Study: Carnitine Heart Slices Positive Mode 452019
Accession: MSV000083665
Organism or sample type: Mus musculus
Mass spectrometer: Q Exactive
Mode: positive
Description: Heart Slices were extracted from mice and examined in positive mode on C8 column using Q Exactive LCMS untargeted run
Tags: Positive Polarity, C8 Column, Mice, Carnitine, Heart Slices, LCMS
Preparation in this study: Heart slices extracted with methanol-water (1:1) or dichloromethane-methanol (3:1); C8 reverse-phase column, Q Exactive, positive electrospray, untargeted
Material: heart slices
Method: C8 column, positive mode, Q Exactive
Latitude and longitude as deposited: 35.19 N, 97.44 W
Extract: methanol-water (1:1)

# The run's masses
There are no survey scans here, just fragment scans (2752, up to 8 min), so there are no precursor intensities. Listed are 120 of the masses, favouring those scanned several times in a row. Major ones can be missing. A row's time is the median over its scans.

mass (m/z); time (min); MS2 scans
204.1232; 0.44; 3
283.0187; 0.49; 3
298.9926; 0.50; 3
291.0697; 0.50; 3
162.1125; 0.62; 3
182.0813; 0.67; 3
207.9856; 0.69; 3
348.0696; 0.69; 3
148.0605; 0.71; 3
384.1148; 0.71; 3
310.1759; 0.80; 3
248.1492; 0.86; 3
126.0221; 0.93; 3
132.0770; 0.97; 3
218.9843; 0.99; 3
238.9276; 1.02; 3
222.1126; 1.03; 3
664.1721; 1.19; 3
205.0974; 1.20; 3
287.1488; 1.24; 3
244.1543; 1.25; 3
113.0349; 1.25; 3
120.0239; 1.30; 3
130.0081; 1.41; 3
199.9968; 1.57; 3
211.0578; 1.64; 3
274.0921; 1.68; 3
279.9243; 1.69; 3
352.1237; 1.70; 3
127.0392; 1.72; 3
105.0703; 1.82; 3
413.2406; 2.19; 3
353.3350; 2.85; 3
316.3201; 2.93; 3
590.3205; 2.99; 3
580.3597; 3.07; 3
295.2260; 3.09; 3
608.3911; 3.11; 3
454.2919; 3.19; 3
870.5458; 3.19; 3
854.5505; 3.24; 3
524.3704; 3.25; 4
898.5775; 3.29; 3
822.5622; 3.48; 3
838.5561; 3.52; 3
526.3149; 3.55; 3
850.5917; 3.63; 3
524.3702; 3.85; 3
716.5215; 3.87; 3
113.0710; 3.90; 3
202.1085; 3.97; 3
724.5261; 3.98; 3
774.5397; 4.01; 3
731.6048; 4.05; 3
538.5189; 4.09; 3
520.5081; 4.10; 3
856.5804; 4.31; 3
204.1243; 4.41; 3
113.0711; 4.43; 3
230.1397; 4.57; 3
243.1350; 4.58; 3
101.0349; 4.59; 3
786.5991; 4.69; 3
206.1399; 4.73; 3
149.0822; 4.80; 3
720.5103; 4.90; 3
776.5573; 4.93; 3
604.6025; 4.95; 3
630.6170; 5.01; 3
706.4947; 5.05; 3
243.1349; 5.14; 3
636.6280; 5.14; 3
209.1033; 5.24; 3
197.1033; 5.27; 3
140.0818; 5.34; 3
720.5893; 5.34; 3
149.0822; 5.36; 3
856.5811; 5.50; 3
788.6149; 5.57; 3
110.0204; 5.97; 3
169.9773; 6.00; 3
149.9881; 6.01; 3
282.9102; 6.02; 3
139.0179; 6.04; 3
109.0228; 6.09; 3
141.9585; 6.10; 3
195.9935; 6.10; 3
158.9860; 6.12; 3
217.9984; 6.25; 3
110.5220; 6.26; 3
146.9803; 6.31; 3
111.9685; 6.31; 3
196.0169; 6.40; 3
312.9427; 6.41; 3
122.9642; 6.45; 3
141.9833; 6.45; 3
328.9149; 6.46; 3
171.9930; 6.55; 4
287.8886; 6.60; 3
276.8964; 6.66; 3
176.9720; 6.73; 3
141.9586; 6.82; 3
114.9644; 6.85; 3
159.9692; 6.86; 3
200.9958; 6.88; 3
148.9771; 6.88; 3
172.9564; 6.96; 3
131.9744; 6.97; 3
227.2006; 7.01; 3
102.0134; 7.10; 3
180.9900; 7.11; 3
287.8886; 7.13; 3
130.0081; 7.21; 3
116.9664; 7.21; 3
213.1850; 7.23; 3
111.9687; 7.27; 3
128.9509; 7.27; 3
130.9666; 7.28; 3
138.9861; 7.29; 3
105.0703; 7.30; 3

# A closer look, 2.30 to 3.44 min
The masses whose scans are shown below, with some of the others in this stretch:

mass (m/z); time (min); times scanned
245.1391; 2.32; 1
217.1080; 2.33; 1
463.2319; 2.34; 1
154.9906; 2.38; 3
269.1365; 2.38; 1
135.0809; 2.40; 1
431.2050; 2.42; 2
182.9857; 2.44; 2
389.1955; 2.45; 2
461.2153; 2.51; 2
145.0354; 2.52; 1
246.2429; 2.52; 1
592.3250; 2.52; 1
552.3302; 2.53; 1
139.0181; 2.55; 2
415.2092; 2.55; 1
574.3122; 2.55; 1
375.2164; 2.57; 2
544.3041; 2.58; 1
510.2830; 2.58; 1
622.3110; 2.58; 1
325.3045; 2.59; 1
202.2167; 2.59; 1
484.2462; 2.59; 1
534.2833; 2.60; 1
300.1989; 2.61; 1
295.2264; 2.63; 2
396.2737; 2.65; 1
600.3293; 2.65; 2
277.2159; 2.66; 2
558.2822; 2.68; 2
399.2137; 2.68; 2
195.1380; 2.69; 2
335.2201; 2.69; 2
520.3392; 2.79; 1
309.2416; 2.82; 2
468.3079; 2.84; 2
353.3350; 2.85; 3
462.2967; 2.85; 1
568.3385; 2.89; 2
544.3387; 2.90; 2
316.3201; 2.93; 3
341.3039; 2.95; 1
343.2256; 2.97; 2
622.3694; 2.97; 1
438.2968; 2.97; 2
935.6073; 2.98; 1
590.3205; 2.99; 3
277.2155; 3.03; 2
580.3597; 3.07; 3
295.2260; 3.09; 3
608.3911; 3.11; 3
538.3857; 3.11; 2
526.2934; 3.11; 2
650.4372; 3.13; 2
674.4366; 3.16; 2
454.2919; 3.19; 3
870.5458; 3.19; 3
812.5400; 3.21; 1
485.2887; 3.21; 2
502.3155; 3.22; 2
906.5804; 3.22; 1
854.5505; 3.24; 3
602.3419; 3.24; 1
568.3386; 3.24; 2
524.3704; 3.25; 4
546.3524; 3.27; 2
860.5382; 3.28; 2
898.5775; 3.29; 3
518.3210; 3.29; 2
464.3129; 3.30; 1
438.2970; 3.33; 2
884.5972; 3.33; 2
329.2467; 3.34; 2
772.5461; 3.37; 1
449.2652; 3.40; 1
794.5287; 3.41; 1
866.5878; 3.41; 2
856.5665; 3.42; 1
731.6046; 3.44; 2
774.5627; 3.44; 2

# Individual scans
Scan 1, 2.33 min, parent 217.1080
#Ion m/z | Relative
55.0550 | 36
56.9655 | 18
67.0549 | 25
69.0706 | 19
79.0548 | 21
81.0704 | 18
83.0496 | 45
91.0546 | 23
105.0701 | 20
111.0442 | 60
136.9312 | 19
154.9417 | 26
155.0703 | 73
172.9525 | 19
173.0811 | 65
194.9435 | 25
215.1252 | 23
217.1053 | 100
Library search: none. No formula scored well. Precursor loses C6H10O5 to 55.0550. Fragments with one fitting formula: 111.0442 C6H7O2+, 83.0496 C5H7O+, 81.0704 C6H9+, 79.0548 C6H7+, 69.0706 C5H9+, 67.0549 C5H7+, 55.0550 C4H7+.

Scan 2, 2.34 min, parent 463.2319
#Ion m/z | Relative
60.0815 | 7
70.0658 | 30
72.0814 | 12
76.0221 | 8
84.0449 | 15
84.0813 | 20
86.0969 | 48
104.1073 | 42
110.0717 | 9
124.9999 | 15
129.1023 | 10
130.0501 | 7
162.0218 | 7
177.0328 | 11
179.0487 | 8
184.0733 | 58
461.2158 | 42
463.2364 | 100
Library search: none. No formula scored well. Fragments with one fitting formula: 130.0501 C5H8NO3+, 110.0717 C5H8N3+, 104.1073 C5H14NO+, 86.0969 C5H12N+, 84.0813 C5H10N+, 84.0449 C4H6NO+, 72.0814 C4H10N+, 70.0658 C4H8N+, 60.0815 C3H10N+. Possible markers: 110.0717 (histidine immonium), 104.1073 (choline), 84.0813 (lysine or pipecolate immonium).

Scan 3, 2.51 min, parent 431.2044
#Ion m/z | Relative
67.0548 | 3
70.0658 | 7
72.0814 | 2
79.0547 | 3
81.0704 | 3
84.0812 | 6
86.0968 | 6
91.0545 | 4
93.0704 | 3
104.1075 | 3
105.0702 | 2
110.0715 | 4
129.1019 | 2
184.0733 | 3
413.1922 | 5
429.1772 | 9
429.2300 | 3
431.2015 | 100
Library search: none. No formula scored well. Fragments with one fitting formula: 110.0715 C5H8N3+, 105.0702 C8H9+, 104.1075 C5H14NO+, 93.0704 C7H9+, 91.0545 C7H7+, 86.0968 C5H12N+, 84.0812 C5H10N+, 81.0704 C6H9+, 79.0547 C6H7+, 72.0814 C4H10N+, 70.0658 C4H8N+, 67.0548 C5H7+. Possible markers: 110.0715 (histidine immonium), 104.1075 (choline), 91.0545 (benzyl or tropylium).

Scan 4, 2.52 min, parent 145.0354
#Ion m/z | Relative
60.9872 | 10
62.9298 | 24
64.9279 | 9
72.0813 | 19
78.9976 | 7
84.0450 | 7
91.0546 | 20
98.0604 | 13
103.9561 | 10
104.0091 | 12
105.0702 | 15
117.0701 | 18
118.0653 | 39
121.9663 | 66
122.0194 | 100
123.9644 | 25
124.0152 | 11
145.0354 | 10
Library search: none. No formula scored well.

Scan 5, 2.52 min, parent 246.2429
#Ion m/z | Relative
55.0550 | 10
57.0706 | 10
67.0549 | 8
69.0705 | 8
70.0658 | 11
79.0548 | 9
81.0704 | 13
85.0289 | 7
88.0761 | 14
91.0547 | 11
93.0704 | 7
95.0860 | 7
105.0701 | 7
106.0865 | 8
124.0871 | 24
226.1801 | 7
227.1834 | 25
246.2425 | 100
Best ion formula, uncertain: C14H32NO2+. Estimated probability 0.90. Likely class: Fatty Acyls.
Peak formulas, by exact mass:
  55.0550: C4H7+
  57.0706: C4H9+
  67.0549: C5H7+
  69.0705: C5H9+
  79.0548: C6H7+
  81.0704: C6H9+
  93.0704: C7H9+
  95.0860: C7H11+
  246.2425: precursor

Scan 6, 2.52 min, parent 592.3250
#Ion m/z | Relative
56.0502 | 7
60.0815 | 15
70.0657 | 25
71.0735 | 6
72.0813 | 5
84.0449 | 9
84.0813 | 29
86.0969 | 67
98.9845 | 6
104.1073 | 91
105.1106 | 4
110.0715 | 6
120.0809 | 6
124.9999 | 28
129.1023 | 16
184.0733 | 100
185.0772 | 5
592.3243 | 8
Tentatively 2-(prostaglandin H2)-glycero-3-phosphocholine, CCCCCC(O)C=CC1C2CC(OO2)C1CC=CCCCC(=O)OC(CO)COP(=O)([O-])OCC[N+](C)(C)C or a related isomer (C28H50NO10P, [M+H]+). Estimated probability 0.51. Likely class: Fatty Acyls.
Candidates for C28H50NO10P [M+H]+, with the chance of each:
  2-(prostaglandin H2)-glycero-3-phosphocholine, CCCCCC(O)C=CC1C2CC(OO2)C1CC=CCCCC(=O)OC(CO)COP(=O)([O-])OCC[N+](C)(C)C (16%)
  2-(prostaglandin E2)-glycero-3-phosphocholine, CCCCCC(O)C=CC1C(O)CC(=O)C1CC=CCCCC(=O)OC(CO)COP(=O)([O-])OCC[N+](C)(C)C (12%)
  none of these (72%)
Peak formulas, by exact mass:
  56.0502: C3H6N+
  60.0815: C3H10N+
  70.0657: C4H8N+
  72.0813: C4H10N+
  84.0449: C4H6NO+
  84.0813: C5H10N+
  86.0969: C5H12N+
  98.9845: H4O4P+
  104.1073: C5H14NO+
  120.0809: C8H10N+
  124.9999: C2H6O4P+
  184.0733: C5H15NO4P+
  592.3243: precursor

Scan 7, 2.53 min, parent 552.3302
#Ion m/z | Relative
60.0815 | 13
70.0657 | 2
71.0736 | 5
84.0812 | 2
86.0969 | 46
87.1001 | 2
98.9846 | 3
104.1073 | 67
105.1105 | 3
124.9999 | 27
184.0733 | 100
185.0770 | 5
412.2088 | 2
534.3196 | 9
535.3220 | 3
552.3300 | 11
A weak lead: LPC 18:2;O2, C26H50NO9P, [M+H]+. Estimated probability 0.90.
Peak formulas, by exact mass:
  60.0815: C3H10N+
  86.0969: C5H12N+
  104.1073: C5H14NO+
  124.9999: C2H6O4P+
  184.0733: C5H15NO4P+
  534.3196: C26H49NO8P+ (loss of H2O)
  552.3300: precursor

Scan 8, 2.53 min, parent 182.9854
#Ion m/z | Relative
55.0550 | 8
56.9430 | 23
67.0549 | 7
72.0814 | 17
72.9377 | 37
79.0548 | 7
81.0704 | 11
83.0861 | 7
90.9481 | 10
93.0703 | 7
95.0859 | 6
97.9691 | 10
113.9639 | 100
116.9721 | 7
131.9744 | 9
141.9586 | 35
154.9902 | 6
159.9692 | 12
Reads as inorganic or metal-containing ion. Estimated probability 0.80.

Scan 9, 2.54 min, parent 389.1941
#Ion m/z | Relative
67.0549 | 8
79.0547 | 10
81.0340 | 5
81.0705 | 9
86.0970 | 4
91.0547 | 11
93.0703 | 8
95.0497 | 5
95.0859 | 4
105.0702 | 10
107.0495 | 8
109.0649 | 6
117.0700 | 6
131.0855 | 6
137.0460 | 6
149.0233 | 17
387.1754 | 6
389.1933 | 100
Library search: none. No formula scored well. Fragments with one fitting formula: 137.0460 C5H5N4O+, 131.0855 C10H11+, 117.0700 C9H9+, 109.0649 C7H9O+, 107.0495 C7H7O+, 105.0702 C8H9+, 95.0859 C7H11+, 95.0497 C6H7O+, 93.0703 C7H9+, 91.0547 C7H7+, 86.0970 C5H12N+, 81.0705 C6H9+, 81.0340 C5H5O+, 79.0547 C6H7+, 67.0549 C5H7+. Possible markers: 91.0547 (benzyl or tropylium).

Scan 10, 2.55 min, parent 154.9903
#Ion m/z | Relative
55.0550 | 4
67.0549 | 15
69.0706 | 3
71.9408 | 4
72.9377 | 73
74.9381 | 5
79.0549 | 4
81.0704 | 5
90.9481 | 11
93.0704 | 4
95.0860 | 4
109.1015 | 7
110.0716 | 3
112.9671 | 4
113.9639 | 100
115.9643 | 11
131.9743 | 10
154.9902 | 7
Reads as iron adduct ion (FeC4H7N2O+). Estimated probability 0.94.

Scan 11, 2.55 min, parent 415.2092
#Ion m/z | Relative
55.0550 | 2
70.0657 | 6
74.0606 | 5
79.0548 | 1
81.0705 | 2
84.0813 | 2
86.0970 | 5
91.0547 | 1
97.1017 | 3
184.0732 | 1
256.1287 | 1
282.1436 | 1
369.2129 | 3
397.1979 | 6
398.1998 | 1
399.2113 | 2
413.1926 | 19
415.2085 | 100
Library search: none. No formula scored well. Fragments with one fitting formula: 97.1017 C7H13+, 91.0547 C7H7+, 86.0970 C5H12N+, 84.0813 C5H10N+, 81.0705 C6H9+, 79.0548 C6H7+, 74.0606 C3H8NO+, 70.0657 C4H8N+, 55.0550 C4H7+. Possible markers: 70.0657 (proline immonium).

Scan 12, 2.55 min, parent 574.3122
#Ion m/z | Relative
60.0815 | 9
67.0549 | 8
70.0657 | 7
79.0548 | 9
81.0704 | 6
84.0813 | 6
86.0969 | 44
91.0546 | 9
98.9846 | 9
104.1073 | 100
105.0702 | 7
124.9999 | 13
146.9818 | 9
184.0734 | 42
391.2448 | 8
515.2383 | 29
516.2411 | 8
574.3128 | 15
Comes out with scan 6, and the two masses fit one molecule, C28H50NO10P, as [M+H]+ there and [M+H-H2O]+ here. So this ion is probably C28H49NO9P+.
Peak formulas, by exact mass:
  60.0815: C3H10N+
  67.0549: C5H7+
  70.0657: C4H8N+
  79.0548: C6H7+
  81.0704: C6H9+
  84.0813: C5H10N+
  86.0969: C5H12N+
  91.0546: C7H7+
  98.9846: H4O4P+
  104.1073: C5H14NO+
  105.0702: C8H9+
  124.9999: C2H6O4P+
  184.0734: C5H15NO4P+
  574.3128: precursor

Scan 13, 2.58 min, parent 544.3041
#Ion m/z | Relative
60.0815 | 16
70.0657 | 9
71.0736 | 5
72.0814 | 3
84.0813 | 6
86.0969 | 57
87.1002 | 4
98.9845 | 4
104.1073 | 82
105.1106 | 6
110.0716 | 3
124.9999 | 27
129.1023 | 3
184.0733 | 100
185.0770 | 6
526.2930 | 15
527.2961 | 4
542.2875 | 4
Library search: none. No formula scored well. Fragments with one fitting formula: 104.1073 C5H14NO+, 86.0969 C5H12N+, 84.0813 C5H10N+, 70.0657 C4H8N+, 60.0815 C3H10N+. Possible markers: 104.1073 (choline).

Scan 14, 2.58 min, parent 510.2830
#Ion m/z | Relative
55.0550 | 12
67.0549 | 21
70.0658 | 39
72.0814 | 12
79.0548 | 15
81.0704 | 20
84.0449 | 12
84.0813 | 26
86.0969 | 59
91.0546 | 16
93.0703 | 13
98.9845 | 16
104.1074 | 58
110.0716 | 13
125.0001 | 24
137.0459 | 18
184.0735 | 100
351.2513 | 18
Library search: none. No formula scored well. Fragments with one fitting formula: 110.0716 C5H8N3+, 104.1074 C5H14NO+, 93.0703 C7H9+, 91.0546 C7H7+, 86.0969 C5H12N+, 84.0813 C5H10N+, 84.0449 C4H6NO+, 81.0704 C6H9+, 79.0548 C6H7+, 72.0814 C4H10N+, 70.0658 C4H8N+, 67.0549 C5H7+, 55.0550 C4H7+. Possible markers: 104.1074 (choline), 91.0546 (benzyl or tropylium), 84.0813 (lysine or pipecolate immonium).

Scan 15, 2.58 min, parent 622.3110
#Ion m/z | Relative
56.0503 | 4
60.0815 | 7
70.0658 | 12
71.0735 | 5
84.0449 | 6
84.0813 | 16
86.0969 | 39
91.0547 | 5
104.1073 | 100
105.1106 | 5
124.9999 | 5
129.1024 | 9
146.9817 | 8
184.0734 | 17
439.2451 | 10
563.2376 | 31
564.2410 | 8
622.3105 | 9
A weak lead: PC 22:5;O, C30H50NO9P, [M+Na]+. Estimated probability 0.55.
Peak formulas, by exact mass:
  56.0503: C3H6N+
  60.0815: C3H10N+
  70.0658: C4H8N+
  84.0449: C4H6NO+
  84.0813: C5H10N+
  86.0969: C5H12N+
  91.0547: C7H7+
  104.1073: C5H14NO+
  146.9817: C2H5NaO4P+
  563.2376: C27H41NaO9P+ (loss of C3H9N)
  622.3105: precursor

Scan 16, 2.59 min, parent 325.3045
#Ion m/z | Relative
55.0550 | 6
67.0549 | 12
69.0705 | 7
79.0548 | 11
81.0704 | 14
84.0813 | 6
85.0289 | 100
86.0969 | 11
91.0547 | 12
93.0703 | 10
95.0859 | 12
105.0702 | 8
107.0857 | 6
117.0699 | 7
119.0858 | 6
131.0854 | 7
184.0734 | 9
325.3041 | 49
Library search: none. No formula scored well. Fragments with one fitting formula: 119.0858 C9H11+, 117.0699 C9H9+, 107.0857 C8H11+, 105.0702 C8H9+, 95.0859 C7H11+, 93.0703 C7H9+, 91.0547 C7H7+, 86.0969 C5H12N+, 85.0289 C4H5O2+, 84.0813 C5H10N+, 81.0704 C6H9+, 79.0548 C6H7+, 69.0705 C5H9+, 67.0549 C5H7+, 55.0550 C4H7+.

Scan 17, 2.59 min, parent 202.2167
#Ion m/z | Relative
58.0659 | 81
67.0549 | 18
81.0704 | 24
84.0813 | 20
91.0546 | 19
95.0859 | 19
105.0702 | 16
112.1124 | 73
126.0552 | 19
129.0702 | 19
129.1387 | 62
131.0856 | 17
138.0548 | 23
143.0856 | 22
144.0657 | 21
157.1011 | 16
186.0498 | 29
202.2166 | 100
Best ion formula, uncertain: C12H28NO+.

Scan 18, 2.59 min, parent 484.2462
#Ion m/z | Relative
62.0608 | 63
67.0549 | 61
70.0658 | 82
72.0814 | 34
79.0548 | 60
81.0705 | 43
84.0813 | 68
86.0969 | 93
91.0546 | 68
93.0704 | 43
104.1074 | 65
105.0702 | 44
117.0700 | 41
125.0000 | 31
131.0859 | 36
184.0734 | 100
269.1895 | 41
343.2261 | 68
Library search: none. Formula candidates: C24H39NO7P+ 0.22. Fragments with one fitting formula: 131.0859 C10H11+, 117.0700 C9H9+, 105.0702 C8H9+, 104.1074 C5H14NO+, 93.0704 C7H9+, 91.0546 C7H7+, 86.0969 C5H12N+, 84.0813 C5H10N+, 81.0705 C6H9+, 79.0548 C6H7+, 72.0814 C4H10N+, 70.0658 C4H8N+, 67.0549 C5H7+, 62.0608 C2H8NO+. Possible markers: 104.1074 (choline), 91.0546 (benzyl or tropylium), 84.0813 (lysine or pipecolate immonium).

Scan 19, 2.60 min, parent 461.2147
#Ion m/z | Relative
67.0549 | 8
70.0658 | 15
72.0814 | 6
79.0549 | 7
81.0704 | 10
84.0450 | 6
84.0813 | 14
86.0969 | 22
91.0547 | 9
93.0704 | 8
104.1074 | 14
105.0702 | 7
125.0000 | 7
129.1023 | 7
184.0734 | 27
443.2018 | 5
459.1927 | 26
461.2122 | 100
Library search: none. No formula scored well. Fragments with one fitting formula: 105.0702 C8H9+, 104.1074 C5H14NO+, 93.0704 C7H9+, 91.0547 C7H7+, 86.0969 C5H12N+, 84.0813 C5H10N+, 84.0450 C4H6NO+, 81.0704 C6H9+, 79.0549 C6H7+, 72.0814 C4H10N+, 70.0658 C4H8N+, 67.0549 C5H7+. Possible markers: 104.1074 (choline), 91.0547 (benzyl or tropylium), 84.0813 (lysine or pipecolate immonium).

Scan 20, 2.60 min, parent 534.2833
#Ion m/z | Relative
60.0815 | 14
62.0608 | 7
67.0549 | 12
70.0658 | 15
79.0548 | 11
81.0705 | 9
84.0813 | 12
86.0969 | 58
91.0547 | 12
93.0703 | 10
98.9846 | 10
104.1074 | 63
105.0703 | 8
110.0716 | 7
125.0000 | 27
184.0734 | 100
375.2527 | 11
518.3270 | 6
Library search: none. Formula candidates: C25H45NO9P+ 0.17. Fragments with one fitting formula: 110.0716 C5H8N3+, 105.0703 C8H9+, 104.1074 C5H14NO+, 93.0703 C7H9+, 91.0547 C7H7+, 86.0969 C5H12N+, 84.0813 C5H10N+, 81.0705 C6H9+, 79.0548 C6H7+, 70.0658 C4H8N+, 67.0549 C5H7+, 62.0608 C2H8NO+, 60.0815 C3H10N+. Possible markers: 104.1074 (choline).

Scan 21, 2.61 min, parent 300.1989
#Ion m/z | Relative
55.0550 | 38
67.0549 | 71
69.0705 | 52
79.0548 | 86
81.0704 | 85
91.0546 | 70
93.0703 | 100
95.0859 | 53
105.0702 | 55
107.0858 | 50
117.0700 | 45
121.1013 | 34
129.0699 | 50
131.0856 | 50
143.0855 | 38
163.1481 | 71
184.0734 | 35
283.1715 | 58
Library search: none. Formula candidates: C16H30NO2S+ 0.56. Top candidate: [M+H]+ of C16H29NO2S. If C16H30NO2S+: assigned product ions: 163.1481 C12H19+, 143.0855 C11H11+, 131.0856 C10H11+, 129.0699 C10H9+, 121.1013 C9H13+, 117.0700 C9H9+, 107.0858 C8H11+, 105.0702 C8H9+, 95.0859 C7H11+, 93.0703 C7H9+, 91.0546 C7H7+, 81.0704 C6H9+, 79.0548 C6H7+, 69.0705 C5H9+, 67.0549 C5H7+, 55.0550 C4H7+.

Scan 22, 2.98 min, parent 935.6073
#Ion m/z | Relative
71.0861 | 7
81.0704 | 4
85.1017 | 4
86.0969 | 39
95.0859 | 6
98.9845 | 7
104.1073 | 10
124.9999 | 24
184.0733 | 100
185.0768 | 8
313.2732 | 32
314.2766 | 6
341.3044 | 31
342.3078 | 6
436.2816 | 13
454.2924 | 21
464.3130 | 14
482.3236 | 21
A weak lead: LPE 17:0, C22H46NO7P, [2M+H]+. Another ion of the same compound would help confirm this. Estimated probability 0.74.
Peak formulas, by exact mass:
  71.0861: C5H11+
  81.0704: C6H9+
  85.1017: C6H13+
  86.0969: C5H12N+
  95.0859: C7H11+
  98.9845: H4O4P+
  104.1073: C5H14NO+
  124.9999: C2H6O4P+
  184.0733: C5H15NO4P+
  313.2732: C19H37O3+
  341.3044: C21H41O3+
  436.2816: C21H43NO6P+
  464.3130: C23H47NO6P+

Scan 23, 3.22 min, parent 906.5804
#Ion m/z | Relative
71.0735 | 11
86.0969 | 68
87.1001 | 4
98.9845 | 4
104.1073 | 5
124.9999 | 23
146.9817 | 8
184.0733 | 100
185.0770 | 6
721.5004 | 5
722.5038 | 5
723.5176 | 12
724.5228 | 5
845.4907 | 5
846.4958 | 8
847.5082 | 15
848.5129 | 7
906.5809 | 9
Best ion formula, uncertain: C48H86NNaO11P+. Another ion of the same compound would help confirm this. Estimated probability 0.84.
Peak formulas, by exact mass:
  86.0969: C5H12N+
  104.1073: C5H14NO+
  146.9817: C2H5NaO4P+
  847.5082: C45H77NaO11P+ (loss of C3H9N)
  906.5809: precursor

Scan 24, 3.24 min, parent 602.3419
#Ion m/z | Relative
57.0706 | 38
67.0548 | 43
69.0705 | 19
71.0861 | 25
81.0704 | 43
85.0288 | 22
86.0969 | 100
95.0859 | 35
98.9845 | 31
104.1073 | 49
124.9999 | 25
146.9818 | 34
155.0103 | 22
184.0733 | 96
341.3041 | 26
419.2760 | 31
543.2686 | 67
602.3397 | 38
Best ion formula, uncertain: C28H54NNaO9P+. Estimated probability 0.74.
Peak formulas, by exact mass:
  57.0706: C4H9+
  67.0548: C5H7+
  69.0705: C5H9+
  71.0861: C5H11+
  81.0704: C6H9+
  85.0288: C4H5O2+
  86.0969: C5H12N+
  95.0859: C7H11+
  104.1073: C5H14NO+
  146.9818: C2H5NaO4P+
  419.2760: C23H40NaO5+
  543.2686: C25H45NaO9P+ (loss of C3H9N)
  602.3397: precursor

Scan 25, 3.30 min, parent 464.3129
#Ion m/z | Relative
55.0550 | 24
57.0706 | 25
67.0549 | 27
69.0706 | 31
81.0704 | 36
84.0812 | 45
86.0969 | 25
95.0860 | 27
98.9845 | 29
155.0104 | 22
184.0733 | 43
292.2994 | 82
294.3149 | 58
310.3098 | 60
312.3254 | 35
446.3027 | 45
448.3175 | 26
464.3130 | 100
Likely the lipid LPE O-18:2 (C23H46NO6P, [M+H]+). Estimated probability 0.78.
Peak formulas, by exact mass:
  55.0550: C4H7+
  57.0706: C4H9+
  67.0549: C5H7+
  69.0706: C5H9+
  81.0704: C6H9+
  84.0812: C5H10N+
  86.0969: C5H12N+
  95.0860: C7H11+
  98.9845: H4O4P+
  155.0104: C3H8O5P+
  184.0733: C5H15NO4P+
  292.2994: C20H38N+
  446.3027: C23H45NO5P+ (loss of H2O)
  464.3130: precursor

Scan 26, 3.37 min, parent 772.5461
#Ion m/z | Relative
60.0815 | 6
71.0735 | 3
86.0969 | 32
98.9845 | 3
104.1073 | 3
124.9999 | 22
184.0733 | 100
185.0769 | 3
Likely the lipid PC 34:3;O (C42H78NO9P, [M+H]+). Estimated probability 0.87.
Peak formulas, by exact mass:
  60.0815: C3H10N+
  86.0969: C5H12N+
  124.9999: C2H6O4P+
  184.0733: C5H15NO4P+

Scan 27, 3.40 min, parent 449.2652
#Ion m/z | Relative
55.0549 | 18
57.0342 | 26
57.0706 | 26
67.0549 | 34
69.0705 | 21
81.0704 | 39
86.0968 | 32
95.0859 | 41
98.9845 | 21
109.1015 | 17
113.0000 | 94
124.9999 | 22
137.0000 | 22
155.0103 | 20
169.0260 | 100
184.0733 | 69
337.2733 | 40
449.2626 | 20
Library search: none. No formula scored well. Fragments with one fitting formula: 109.1015 C8H13+, 95.0859 C7H11+, 86.0968 C5H12N+, 81.0704 C6H9+, 69.0705 C5H9+, 67.0549 C5H7+, 57.0706 C4H9+, 57.0342 C3H5O+, 55.0549 C4H7+.

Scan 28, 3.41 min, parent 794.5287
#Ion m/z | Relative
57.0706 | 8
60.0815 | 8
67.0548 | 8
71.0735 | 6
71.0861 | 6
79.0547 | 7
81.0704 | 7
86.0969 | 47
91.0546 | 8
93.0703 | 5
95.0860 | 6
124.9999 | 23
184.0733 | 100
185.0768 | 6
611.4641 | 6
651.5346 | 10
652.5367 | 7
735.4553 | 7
Comes out with scan 26, and together they fit one molecule, C42H78NO9P, as [M+H]+ there and [M+Na]+ here. Going by this scan only: Best ion formula, uncertain: C44H77NO9P+. Another ion of the same compound would help confirm this. Estimated probability 0.58.
Peak formulas, by exact mass:
  57.0706: C4H9+
  60.0815: C3H10N+
  67.0548: C5H7+
  71.0861: C5H11+
  79.0547: C6H7+
  81.0704: C6H9+
  86.0969: C5H12N+
  91.0546: C7H7+
  93.0703: C7H9+
  95.0860: C7H11+
  124.9999: C2H6O4P+
  184.0733: C5H15NO4P+
  611.4641: C32H68O8P+
  651.5346: C43H71O4+

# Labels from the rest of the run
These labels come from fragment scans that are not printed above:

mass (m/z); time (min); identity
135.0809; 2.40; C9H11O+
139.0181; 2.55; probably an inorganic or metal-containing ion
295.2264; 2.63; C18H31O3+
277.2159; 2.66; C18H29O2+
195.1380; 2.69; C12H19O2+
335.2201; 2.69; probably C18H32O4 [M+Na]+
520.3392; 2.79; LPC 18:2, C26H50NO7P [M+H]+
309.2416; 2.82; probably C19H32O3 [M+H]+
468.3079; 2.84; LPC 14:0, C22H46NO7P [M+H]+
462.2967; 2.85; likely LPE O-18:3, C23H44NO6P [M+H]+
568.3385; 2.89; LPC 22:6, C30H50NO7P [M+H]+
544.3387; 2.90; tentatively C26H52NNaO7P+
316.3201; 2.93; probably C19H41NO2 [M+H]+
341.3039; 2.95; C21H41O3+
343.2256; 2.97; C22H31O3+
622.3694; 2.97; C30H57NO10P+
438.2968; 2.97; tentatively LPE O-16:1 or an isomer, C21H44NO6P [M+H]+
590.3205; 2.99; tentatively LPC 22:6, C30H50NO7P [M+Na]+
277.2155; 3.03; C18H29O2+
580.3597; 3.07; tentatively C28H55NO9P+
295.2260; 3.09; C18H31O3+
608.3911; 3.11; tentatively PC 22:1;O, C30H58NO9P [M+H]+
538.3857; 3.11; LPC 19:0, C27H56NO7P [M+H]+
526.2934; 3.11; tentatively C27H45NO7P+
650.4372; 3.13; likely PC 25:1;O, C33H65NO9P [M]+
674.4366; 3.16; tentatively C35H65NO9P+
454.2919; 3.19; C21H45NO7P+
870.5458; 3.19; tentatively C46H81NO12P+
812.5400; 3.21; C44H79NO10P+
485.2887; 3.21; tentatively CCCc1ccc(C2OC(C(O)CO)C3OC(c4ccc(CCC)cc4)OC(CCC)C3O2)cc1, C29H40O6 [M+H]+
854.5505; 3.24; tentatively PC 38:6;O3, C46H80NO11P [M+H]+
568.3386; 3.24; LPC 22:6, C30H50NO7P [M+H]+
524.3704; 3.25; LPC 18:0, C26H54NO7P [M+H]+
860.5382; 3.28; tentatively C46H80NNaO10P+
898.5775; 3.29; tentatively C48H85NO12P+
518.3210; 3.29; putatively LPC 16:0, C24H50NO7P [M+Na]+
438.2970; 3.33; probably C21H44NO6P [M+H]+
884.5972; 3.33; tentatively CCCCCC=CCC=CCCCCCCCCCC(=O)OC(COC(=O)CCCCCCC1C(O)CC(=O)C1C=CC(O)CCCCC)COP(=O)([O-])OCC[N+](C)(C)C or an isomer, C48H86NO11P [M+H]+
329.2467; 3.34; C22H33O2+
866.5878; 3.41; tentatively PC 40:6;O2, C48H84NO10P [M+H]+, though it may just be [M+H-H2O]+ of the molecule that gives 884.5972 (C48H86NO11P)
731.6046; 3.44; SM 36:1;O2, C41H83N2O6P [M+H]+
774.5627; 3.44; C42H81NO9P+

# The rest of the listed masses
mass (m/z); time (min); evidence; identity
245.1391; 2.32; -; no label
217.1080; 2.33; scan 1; no label
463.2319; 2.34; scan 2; no label
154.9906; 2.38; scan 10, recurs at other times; probably an iron adduct ion (perhaps background, or a peak's tail)
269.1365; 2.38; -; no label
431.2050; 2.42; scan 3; no label
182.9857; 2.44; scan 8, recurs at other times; probably an inorganic or metal-containing ion (perhaps background, or a peak's tail)
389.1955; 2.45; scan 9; no label
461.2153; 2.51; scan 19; no label
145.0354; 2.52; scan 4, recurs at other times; no label (perhaps background, or a peak's tail)
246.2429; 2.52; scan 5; tentatively C14H32NO2+
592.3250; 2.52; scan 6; tentatively 2-(prostaglandin H2)-glycero-3-phosphocholine or an isomer, C28H50NO10P [M+H]+
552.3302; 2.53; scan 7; tentatively LPC 18:2;O2, C26H50NO9P [M+H]+
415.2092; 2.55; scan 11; no label
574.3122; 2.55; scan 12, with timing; probably C28H48NO9P [M+H]+, though it may just be [M+Na]+ of the molecule that gives 552.3302 (tentatively LPC 18:2;O2)
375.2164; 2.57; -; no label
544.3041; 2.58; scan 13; no label
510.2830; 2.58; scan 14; no label
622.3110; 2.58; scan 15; tentatively PC 22:5;O, C30H50NO9P [M+Na]+
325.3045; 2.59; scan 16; no label
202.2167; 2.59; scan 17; tentatively C12H28NO+
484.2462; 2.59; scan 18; no label
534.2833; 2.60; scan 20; no label
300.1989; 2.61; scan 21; no label
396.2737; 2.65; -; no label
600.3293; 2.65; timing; probably [M+H]+ of the molecule that gives 622.3110 (tentatively PC 22:5;O)
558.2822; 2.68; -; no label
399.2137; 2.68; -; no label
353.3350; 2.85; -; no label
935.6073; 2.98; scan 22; tentatively LPE 17:0, C22H46NO7P [2M+H]+
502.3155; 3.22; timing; probably [M+NH4]+ of the molecule that gives 485.2887 (C29H40O6)
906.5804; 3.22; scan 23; tentatively C48H86NNaO11P+
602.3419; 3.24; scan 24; tentatively C28H54NNaO9P+
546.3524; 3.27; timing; probably [M+Na]+ of the molecule that gives 524.3704 (LPC 18:0)
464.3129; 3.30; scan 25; likely LPE O-18:2, C23H46NO6P [M+H]+
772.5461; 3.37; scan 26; likely PC 34:3;O, C42H78NO9P [M+H]+
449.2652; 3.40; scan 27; no label
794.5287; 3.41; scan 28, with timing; tentatively C44H77NO9P+, though it may just be [M+Na]+ of the molecule that gives 772.5461 (likely PC 34:3;O)
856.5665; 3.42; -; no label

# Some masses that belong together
- At 2.58 min, 2 masses probably come from one molecule, tentatively PC 22:5;O (C30H50NO9P): 622.3110 [M+Na]+ and 600.3293 [M+H]+.
- At 3.21 min, 2 masses probably come from one molecule, tentatively CCCc1ccc(C2OC(C(O)CO)C3OC(c4ccc(CCC)cc4)OC(CCC)C3O2)cc1 (C29H40O6): 485.2887 [M+H]+ and 502.3155 [M+NH4]+.
- At 3.25 min, 2 masses probably come from one molecule, LPC 18:0 (C26H54NO7P): 524.3704 [M+H]+ and 546.3524 [M+Na]+.